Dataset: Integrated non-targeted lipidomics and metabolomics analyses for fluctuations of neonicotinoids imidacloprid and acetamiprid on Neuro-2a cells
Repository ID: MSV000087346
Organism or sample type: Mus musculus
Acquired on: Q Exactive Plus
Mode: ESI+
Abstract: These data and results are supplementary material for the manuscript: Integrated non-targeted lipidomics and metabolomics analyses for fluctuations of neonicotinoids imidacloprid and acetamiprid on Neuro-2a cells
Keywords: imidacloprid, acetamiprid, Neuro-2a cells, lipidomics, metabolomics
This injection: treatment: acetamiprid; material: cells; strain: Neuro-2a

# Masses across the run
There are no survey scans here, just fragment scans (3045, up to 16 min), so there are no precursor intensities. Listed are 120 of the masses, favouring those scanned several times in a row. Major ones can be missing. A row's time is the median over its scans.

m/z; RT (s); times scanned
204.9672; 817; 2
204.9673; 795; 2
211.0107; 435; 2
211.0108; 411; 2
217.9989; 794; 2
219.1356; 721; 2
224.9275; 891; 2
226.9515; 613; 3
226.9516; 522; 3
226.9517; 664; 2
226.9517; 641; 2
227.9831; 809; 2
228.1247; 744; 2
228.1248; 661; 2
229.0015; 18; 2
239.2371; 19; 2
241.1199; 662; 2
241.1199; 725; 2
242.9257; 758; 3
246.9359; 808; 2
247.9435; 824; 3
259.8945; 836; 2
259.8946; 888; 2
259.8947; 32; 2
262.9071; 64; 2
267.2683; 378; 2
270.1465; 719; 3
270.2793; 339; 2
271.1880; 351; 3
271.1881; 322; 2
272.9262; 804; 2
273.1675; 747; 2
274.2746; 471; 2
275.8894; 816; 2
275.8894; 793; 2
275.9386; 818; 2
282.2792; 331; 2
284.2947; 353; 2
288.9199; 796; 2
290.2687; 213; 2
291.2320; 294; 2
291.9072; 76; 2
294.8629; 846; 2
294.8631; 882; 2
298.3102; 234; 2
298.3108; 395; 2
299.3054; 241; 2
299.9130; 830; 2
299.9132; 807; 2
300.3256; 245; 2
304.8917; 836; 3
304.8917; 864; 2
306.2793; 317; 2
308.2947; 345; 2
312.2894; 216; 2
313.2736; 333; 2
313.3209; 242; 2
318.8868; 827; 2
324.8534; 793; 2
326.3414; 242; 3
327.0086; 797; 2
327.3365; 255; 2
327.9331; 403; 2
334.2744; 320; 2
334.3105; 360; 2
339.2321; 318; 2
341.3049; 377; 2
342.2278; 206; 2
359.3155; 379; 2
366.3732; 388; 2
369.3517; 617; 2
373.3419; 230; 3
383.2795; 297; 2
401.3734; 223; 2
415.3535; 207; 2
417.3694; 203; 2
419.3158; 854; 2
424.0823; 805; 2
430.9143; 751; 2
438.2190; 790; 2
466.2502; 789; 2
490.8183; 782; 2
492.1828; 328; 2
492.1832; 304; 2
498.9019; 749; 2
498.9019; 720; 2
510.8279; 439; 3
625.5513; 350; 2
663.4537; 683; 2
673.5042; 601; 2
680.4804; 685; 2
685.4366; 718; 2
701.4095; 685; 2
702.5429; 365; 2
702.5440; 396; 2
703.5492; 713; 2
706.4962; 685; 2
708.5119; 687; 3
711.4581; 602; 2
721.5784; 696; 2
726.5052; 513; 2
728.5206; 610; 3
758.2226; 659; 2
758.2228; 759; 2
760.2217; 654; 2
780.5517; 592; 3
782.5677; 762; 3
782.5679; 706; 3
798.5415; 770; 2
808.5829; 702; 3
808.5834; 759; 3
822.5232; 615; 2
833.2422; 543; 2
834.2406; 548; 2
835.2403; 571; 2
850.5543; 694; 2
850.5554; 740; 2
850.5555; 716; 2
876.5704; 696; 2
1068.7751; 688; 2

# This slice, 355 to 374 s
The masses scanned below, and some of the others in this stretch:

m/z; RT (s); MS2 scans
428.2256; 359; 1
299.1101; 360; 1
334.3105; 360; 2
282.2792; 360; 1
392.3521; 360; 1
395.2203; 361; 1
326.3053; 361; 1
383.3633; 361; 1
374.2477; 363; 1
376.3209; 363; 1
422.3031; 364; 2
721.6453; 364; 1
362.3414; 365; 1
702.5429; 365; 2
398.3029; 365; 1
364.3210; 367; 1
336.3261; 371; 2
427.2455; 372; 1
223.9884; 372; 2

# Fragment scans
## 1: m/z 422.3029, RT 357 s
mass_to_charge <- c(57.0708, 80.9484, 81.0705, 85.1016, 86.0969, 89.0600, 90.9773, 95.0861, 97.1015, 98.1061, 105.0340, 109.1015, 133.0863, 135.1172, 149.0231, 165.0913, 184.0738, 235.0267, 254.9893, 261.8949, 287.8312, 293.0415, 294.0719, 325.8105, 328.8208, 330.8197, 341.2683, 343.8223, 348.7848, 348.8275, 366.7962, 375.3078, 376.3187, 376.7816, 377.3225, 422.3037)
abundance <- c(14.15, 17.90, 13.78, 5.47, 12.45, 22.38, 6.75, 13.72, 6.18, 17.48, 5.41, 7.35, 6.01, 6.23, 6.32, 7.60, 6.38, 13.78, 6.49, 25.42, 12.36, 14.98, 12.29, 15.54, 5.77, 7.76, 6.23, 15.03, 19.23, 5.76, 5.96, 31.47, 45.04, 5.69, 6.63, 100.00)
Fragments with one fitting formula: 135.1172 C10H15+, 133.0863 C6H13O3+, 109.1015 C8H13+, 97.1015 C7H13+, 95.0861 C7H11+, 89.0600 C4H9O2+, 86.0969 C5H12N+, 85.1016 C6H13+, 81.0705 C6H9+.

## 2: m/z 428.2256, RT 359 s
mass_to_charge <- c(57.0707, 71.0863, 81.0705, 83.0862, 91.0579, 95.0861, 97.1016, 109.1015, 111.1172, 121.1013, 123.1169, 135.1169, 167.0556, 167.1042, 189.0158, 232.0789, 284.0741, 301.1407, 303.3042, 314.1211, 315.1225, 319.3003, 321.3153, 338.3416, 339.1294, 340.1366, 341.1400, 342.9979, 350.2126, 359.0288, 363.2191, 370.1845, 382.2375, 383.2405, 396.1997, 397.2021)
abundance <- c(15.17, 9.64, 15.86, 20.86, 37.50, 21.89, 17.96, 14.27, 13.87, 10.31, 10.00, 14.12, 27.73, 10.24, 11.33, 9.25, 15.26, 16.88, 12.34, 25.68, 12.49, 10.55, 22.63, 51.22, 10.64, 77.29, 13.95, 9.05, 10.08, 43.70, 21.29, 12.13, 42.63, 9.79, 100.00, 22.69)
Neutral losses: CH4O to 396.1997. Fragments with one fitting formula: 135.1169 C10H15+, 123.1169 C9H15+, 121.1013 C9H13+, 111.1172 C8H15+, 109.1015 C8H13+, 97.1016 C7H13+, 95.0861 C7H11+, 83.0862 C6H11+, 81.0705 C6H9+, 71.0863 C5H11+, 57.0707 C4H9+.

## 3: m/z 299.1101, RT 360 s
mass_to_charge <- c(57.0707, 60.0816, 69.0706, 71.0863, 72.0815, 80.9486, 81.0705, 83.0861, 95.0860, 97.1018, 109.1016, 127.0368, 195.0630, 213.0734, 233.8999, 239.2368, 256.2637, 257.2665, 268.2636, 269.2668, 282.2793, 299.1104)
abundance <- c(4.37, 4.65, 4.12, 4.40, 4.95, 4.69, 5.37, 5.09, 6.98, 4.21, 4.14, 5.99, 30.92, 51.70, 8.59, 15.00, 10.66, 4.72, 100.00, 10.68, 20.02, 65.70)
Ion C12H20NaO7+, likely [M+Na]+ of C12H20O7; structure open.

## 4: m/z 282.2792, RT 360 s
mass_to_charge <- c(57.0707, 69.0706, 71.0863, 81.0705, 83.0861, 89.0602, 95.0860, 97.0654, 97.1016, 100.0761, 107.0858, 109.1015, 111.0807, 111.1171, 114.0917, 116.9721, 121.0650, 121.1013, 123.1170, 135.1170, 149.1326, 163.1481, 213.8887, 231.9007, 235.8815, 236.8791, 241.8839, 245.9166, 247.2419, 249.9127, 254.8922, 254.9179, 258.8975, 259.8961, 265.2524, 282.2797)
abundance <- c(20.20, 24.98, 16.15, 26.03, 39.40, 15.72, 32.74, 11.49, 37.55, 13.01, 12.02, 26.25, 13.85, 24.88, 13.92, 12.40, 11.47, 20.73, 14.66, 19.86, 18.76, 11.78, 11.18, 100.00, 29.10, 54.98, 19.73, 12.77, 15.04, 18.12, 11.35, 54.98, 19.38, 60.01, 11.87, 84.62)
Ion formula C18H36NO+; adduct and structure open.

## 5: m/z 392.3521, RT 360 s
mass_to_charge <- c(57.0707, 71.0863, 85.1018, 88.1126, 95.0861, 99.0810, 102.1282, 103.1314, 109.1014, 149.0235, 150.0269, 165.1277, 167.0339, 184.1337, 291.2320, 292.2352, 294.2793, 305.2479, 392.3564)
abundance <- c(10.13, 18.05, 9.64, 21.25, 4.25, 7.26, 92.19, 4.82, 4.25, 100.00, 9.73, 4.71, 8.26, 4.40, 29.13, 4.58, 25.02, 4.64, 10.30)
Fragments with one fitting formula: 102.1282 C6H16N+, 99.0810 C6H11O+, 88.1126 C5H14N+, 85.1018 C6H13+, 71.0863 C5H11+, 57.0707 C4H9+.

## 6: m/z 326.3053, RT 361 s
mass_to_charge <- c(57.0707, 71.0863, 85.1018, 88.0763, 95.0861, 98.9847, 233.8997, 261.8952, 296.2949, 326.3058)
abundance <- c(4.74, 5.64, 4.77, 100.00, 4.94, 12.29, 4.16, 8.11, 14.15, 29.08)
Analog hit: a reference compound | CCCCCCCCCCCCCCCC(=O)NCC(C)O | [M+H]+ | delta +12.0000 | +C. Likely C20H39NO2, observed as [M+H]+. Treat the relationship as a lead only.
Peak formulas, by exact mass:
  326.3058 precursor
  296.2949 C19H38NO+ (loss of CH2O)
  95.0861 C7H11+
  88.0763 C4H10NO+
  85.1018 C6H13+

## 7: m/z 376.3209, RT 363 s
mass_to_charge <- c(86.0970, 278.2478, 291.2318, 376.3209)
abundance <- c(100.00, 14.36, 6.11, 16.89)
Ion C24H42NO2+, likely [M+H]+ of C24H41NO2; structure open.
Peak formulas, by exact mass:
  376.3209 precursor
  291.2318 C19H31O2+ (loss of C5H11N)
  278.2478 C18H32NO+ (loss of C6H10O)
  86.0970 C5H12N+

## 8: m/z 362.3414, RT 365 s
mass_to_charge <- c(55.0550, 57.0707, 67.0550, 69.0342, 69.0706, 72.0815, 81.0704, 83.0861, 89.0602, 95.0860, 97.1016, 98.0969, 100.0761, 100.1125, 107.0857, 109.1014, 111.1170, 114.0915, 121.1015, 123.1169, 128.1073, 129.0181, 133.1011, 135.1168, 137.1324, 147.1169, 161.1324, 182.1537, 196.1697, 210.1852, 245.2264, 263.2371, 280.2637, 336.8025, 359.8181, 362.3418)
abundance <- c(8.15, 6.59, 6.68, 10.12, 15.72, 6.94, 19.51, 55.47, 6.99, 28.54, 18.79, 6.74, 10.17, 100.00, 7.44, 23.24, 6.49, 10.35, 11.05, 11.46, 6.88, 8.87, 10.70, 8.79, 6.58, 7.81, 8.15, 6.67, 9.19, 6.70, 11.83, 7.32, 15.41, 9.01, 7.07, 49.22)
Ion C24H44NO+, likely [M+H]+ of C24H43NO; structure open.
Peak formulas, by exact mass:
  362.3418 precursor
  280.2637 C18H34NO+ (loss of C6H10)
  263.2371 C18H31O+ (loss of C6H13N)
  245.2264 C18H29+
  210.1852 C13H24NO+
  196.1697 C12H22NO+
  182.1537 C11H20NO+
  161.1324 C12H17+
  147.1169 C11H15+
  137.1324 C10H17+
  135.1168 C10H15+
  133.1011 C10H13+
  128.1073 C7H14NO+
  123.1169 C9H15+
  121.1015 C9H13+
  114.0915 C6H12NO+
  111.1170 C8H15+
  109.1014 C8H13+
  107.0857 C8H11+
  100.1125 C6H14N+
  100.0761 C5H10NO+
  98.0969 C6H12N+
  97.1016 C7H13+
  95.0860 C7H11+
  83.0861 C6H11+
  81.0704 C6H9+
  72.0815 C4H10N+
  69.0706 C5H9+
  69.0342 C4H5O+
  67.0550 C5H7+
  57.0707 C4H9+
  55.0550 C4H7+

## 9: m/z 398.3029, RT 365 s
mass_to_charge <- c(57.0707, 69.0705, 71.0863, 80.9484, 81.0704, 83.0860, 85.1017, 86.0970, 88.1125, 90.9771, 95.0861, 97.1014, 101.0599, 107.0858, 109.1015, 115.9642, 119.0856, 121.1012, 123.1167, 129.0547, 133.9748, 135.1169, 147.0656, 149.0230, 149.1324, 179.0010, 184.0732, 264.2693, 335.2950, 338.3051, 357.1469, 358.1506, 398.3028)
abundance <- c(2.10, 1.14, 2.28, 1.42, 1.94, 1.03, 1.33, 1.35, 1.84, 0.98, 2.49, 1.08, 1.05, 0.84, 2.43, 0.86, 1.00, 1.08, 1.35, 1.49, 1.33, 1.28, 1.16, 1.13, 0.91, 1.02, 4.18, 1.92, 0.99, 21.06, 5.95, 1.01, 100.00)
Comes out with scan 7, and together they fit one molecule, C24H41NO2, as [M+H]+ there and [M+Na]+ here. That would make the ion C24H41NNaO2+.

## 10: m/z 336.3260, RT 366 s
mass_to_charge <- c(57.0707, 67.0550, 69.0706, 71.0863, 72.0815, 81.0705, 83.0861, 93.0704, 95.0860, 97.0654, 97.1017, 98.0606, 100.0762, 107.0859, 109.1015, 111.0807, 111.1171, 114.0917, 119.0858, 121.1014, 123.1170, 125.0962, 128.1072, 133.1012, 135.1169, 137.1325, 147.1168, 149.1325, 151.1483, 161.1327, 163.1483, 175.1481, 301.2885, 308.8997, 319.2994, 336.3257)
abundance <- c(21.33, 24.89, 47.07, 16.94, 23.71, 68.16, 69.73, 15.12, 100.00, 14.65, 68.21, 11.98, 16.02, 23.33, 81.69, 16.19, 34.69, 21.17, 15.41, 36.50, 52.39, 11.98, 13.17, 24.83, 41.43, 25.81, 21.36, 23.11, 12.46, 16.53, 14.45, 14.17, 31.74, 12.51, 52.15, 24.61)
Ion C22H42NO+, likely [M+H]+ of C22H41NO; structure open.
Peak formulas, by exact mass:
  336.3257 precursor
  319.2994 C22H39O+ (loss of NH3)
  175.1481 C13H19+
  163.1483 C12H19+
  161.1327 C12H17+
  151.1483 C11H19+
  149.1325 C11H17+
  147.1168 C11H15+
  137.1325 C10H17+
  135.1169 C10H15+
  133.1012 C10H13+
  128.1072 C7H14NO+
  125.0962 C8H13O+
  123.1170 C9H15+
  121.1014 C9H13+
  119.0858 C9H11+
  114.0917 C6H12NO+
  111.1171 C8H15+
  111.0807 C7H11O+
  109.1015 C8H13+
  107.0859 C8H11+
  100.0762 C5H10NO+
  98.0606 C5H8NO+
  97.1017 C7H13+
  97.0654 C6H9O+
  95.0860 C7H11+
  93.0704 C7H9+
  83.0861 C6H11+
  81.0705 C6H9+
  72.0815 C4H10N+
  71.0863 C5H11+
  69.0706 C5H9+
  67.0550 C5H7+
  57.0707 C4H9+

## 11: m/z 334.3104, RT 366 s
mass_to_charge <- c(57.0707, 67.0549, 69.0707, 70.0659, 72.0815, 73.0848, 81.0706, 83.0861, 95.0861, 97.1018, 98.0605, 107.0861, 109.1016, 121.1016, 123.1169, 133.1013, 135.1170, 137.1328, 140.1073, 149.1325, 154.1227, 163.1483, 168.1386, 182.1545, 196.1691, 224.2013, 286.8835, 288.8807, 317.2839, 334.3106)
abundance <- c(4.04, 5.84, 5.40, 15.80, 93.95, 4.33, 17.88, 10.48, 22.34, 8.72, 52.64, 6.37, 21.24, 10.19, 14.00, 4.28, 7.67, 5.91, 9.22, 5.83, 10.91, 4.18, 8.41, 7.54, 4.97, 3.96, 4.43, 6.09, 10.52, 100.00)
Ion formula C22H40NO+; adduct and structure open. Likely class: Pyrrolidines.
Peak formulas, by exact mass:
  334.3106 precursor
  317.2839 C22H37O+ (loss of NH3)
  224.2013 C14H26NO+
  182.1545 C11H20NO+
  168.1386 C10H18NO+
  163.1483 C12H19+
  154.1227 C9H16NO+
  149.1325 C11H17+
  140.1073 C8H14NO+
  137.1328 C10H17+
  135.1170 C10H15+
  133.1013 C10H13+
  123.1169 C9H15+
  121.1016 C9H13+
  109.1016 C8H13+
  107.0861 C8H11+
  98.0605 C5H8NO+
  97.1018 C7H13+
  95.0861 C7H11+
  83.0861 C6H11+
  81.0706 C6H9+
  72.0815 C4H10N+
  70.0659 C4H8N+
  69.0707 C5H9+
  67.0549 C5H7+
  57.0707 C4H9+

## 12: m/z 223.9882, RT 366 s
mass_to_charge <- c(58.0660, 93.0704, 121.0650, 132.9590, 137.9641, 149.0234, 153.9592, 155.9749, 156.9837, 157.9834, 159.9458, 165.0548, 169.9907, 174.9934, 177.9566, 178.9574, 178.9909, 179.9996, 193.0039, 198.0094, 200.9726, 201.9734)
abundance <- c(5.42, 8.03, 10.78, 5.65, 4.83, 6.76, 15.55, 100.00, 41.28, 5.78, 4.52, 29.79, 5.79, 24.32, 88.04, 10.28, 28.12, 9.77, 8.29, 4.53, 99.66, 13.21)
Reads as inorganic or metal-containing ion.

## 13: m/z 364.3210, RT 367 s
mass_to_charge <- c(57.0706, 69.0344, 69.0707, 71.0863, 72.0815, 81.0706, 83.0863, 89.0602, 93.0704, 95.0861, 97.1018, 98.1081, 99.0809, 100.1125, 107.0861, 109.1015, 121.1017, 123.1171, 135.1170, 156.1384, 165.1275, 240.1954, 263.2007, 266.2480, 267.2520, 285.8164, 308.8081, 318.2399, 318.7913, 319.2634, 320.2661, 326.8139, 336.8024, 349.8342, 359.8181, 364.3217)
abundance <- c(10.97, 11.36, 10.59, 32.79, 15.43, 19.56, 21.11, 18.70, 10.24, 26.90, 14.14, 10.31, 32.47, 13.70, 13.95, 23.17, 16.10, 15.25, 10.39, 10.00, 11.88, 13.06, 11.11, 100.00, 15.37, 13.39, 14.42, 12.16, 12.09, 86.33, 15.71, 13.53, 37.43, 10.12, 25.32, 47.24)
Best ion formula, uncertain: C23H42NO2+.
Peak formulas, by exact mass:
  364.3217 precursor
  319.2634 C21H35O2+ (loss of C2H7N)
  266.2480 C17H32NO+ (loss of C6H10O)
  263.2007 C17H27O2+
  165.1275 C11H17O+
  156.1384 C9H18NO+
  135.1170 C10H15+
  123.1171 C9H15+
  121.1017 C9H13+
  109.1015 C8H13+
  107.0861 C8H11+
  100.1125 C6H14N+
  99.0809 C6H11O+
  97.1018 C7H13+
  95.0861 C7H11+
  93.0704 C7H9+
  83.0863 C6H11+
  81.0706 C6H9+
  72.0815 C4H10N+
  71.0863 C5H11+
  69.0707 C5H9+
  69.0344 C4H5O+
  57.0706 C4H9+

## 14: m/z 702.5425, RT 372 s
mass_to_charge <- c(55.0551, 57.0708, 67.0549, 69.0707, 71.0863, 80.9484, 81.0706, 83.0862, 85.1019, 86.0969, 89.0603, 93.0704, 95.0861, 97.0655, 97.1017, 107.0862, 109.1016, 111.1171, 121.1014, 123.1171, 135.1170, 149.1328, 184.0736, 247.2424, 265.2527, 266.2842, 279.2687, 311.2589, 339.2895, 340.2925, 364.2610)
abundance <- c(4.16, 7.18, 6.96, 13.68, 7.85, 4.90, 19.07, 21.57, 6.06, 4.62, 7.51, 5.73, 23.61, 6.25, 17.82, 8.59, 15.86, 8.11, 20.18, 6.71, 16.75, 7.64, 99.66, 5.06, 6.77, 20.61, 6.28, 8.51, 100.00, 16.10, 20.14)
Ion formula C39H77NO7P+; adduct and structure open. Likely class: Glycerophospholipids.
Peak formulas, by exact mass:
  364.2610 C18H39NO4P+
  339.2895 C21H39O3+
  311.2589 C19H35O3+
  279.2687 C19H35O+
  266.2842 C18H36N+
  265.2527 C18H33O+
  247.2424 C18H31+
  184.0736 C5H15NO4P+
  149.1328 C11H17+
  135.1170 C10H15+
  123.1171 C9H15+
  121.1014 C9H13+
  111.1171 C8H15+
  109.1016 C8H13+
  107.0862 C8H11+
  97.1017 C7H13+
  97.0655 C6H9O+
  95.0861 C7H11+
  93.0704 C7H9+
  86.0969 C5H12N+
  85.1019 C6H13+
  83.0862 C6H11+
  81.0706 C6H9+
  71.0863 C5H11+
  69.0707 C5H9+
  67.0549 C5H7+
  57.0708 C4H9+
  55.0551 C4H7+

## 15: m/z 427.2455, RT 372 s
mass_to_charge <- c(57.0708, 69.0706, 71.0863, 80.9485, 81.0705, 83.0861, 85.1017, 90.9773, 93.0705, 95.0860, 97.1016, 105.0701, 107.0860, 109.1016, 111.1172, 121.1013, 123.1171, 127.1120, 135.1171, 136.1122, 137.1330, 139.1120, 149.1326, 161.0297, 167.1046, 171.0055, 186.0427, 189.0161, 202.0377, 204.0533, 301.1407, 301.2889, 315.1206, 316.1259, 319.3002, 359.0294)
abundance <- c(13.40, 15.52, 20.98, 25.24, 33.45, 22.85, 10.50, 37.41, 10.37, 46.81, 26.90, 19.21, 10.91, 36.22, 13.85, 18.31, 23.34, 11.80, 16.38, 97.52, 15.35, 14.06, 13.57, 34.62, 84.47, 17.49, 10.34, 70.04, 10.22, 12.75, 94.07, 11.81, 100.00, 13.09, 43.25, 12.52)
Best ion formula, uncertain: C24H36NaO5+.
Peak formulas, by exact mass:
  315.1206 C16H20NaO5+
  189.0161 C8H6NaO4+
  167.1046 C8H16NaO2+
  149.1326 C11H17+
  139.1120 C9H15O+
  137.1330 C10H17+
  135.1171 C10H15+
  127.1120 C8H15O+
  123.1171 C9H15+
  121.1013 C9H13+
  111.1172 C8H15+
  109.1016 C8H13+
  107.0860 C8H11+
  105.0701 C8H9+
  97.1016 C7H13+
  95.0860 C7H11+
  93.0705 C7H9+
  85.1017 C6H13+
  83.0861 C6H11+
  81.0705 C6H9+
  71.0863 C5H11+
  69.0706 C5H9+
  57.0708 C4H9+

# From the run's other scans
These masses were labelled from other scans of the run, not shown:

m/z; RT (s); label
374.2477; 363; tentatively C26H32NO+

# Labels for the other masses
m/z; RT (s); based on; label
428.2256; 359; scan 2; not assigned
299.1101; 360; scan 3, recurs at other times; probably C12H20O7 [M+Na]+ (perhaps background, or a peak's tail)
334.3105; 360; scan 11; C22H40NO+
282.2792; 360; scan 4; probably C18H36NO+
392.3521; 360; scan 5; not assigned
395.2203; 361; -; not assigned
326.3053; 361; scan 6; probably C20H39NO2 [M+H]+
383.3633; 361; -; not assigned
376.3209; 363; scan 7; probably C24H41NO2 [M+H]+
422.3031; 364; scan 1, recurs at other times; not assigned (perhaps background, or a peak's tail)
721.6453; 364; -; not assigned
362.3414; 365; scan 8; probably C24H43NO [M+H]+
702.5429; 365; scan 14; C39H77NO7P+
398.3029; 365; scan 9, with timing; probably [M+Na]+ of the molecule that gives 376.3209 (C24H41NO2)
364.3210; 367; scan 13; tentatively C23H42NO2+
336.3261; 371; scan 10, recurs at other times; probably C22H41NO [M+H]+ (perhaps background, or a peak's tail)
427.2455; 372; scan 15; tentatively C24H36NaO5+
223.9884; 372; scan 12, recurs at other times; probably an inorganic or metal-containing ion (perhaps background, or a peak's tail)

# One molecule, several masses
- At 363 s, 2 masses probably come from one molecule, C24H41NO2: 376.3209 [M+H]+ and 398.3029 [M+Na]+.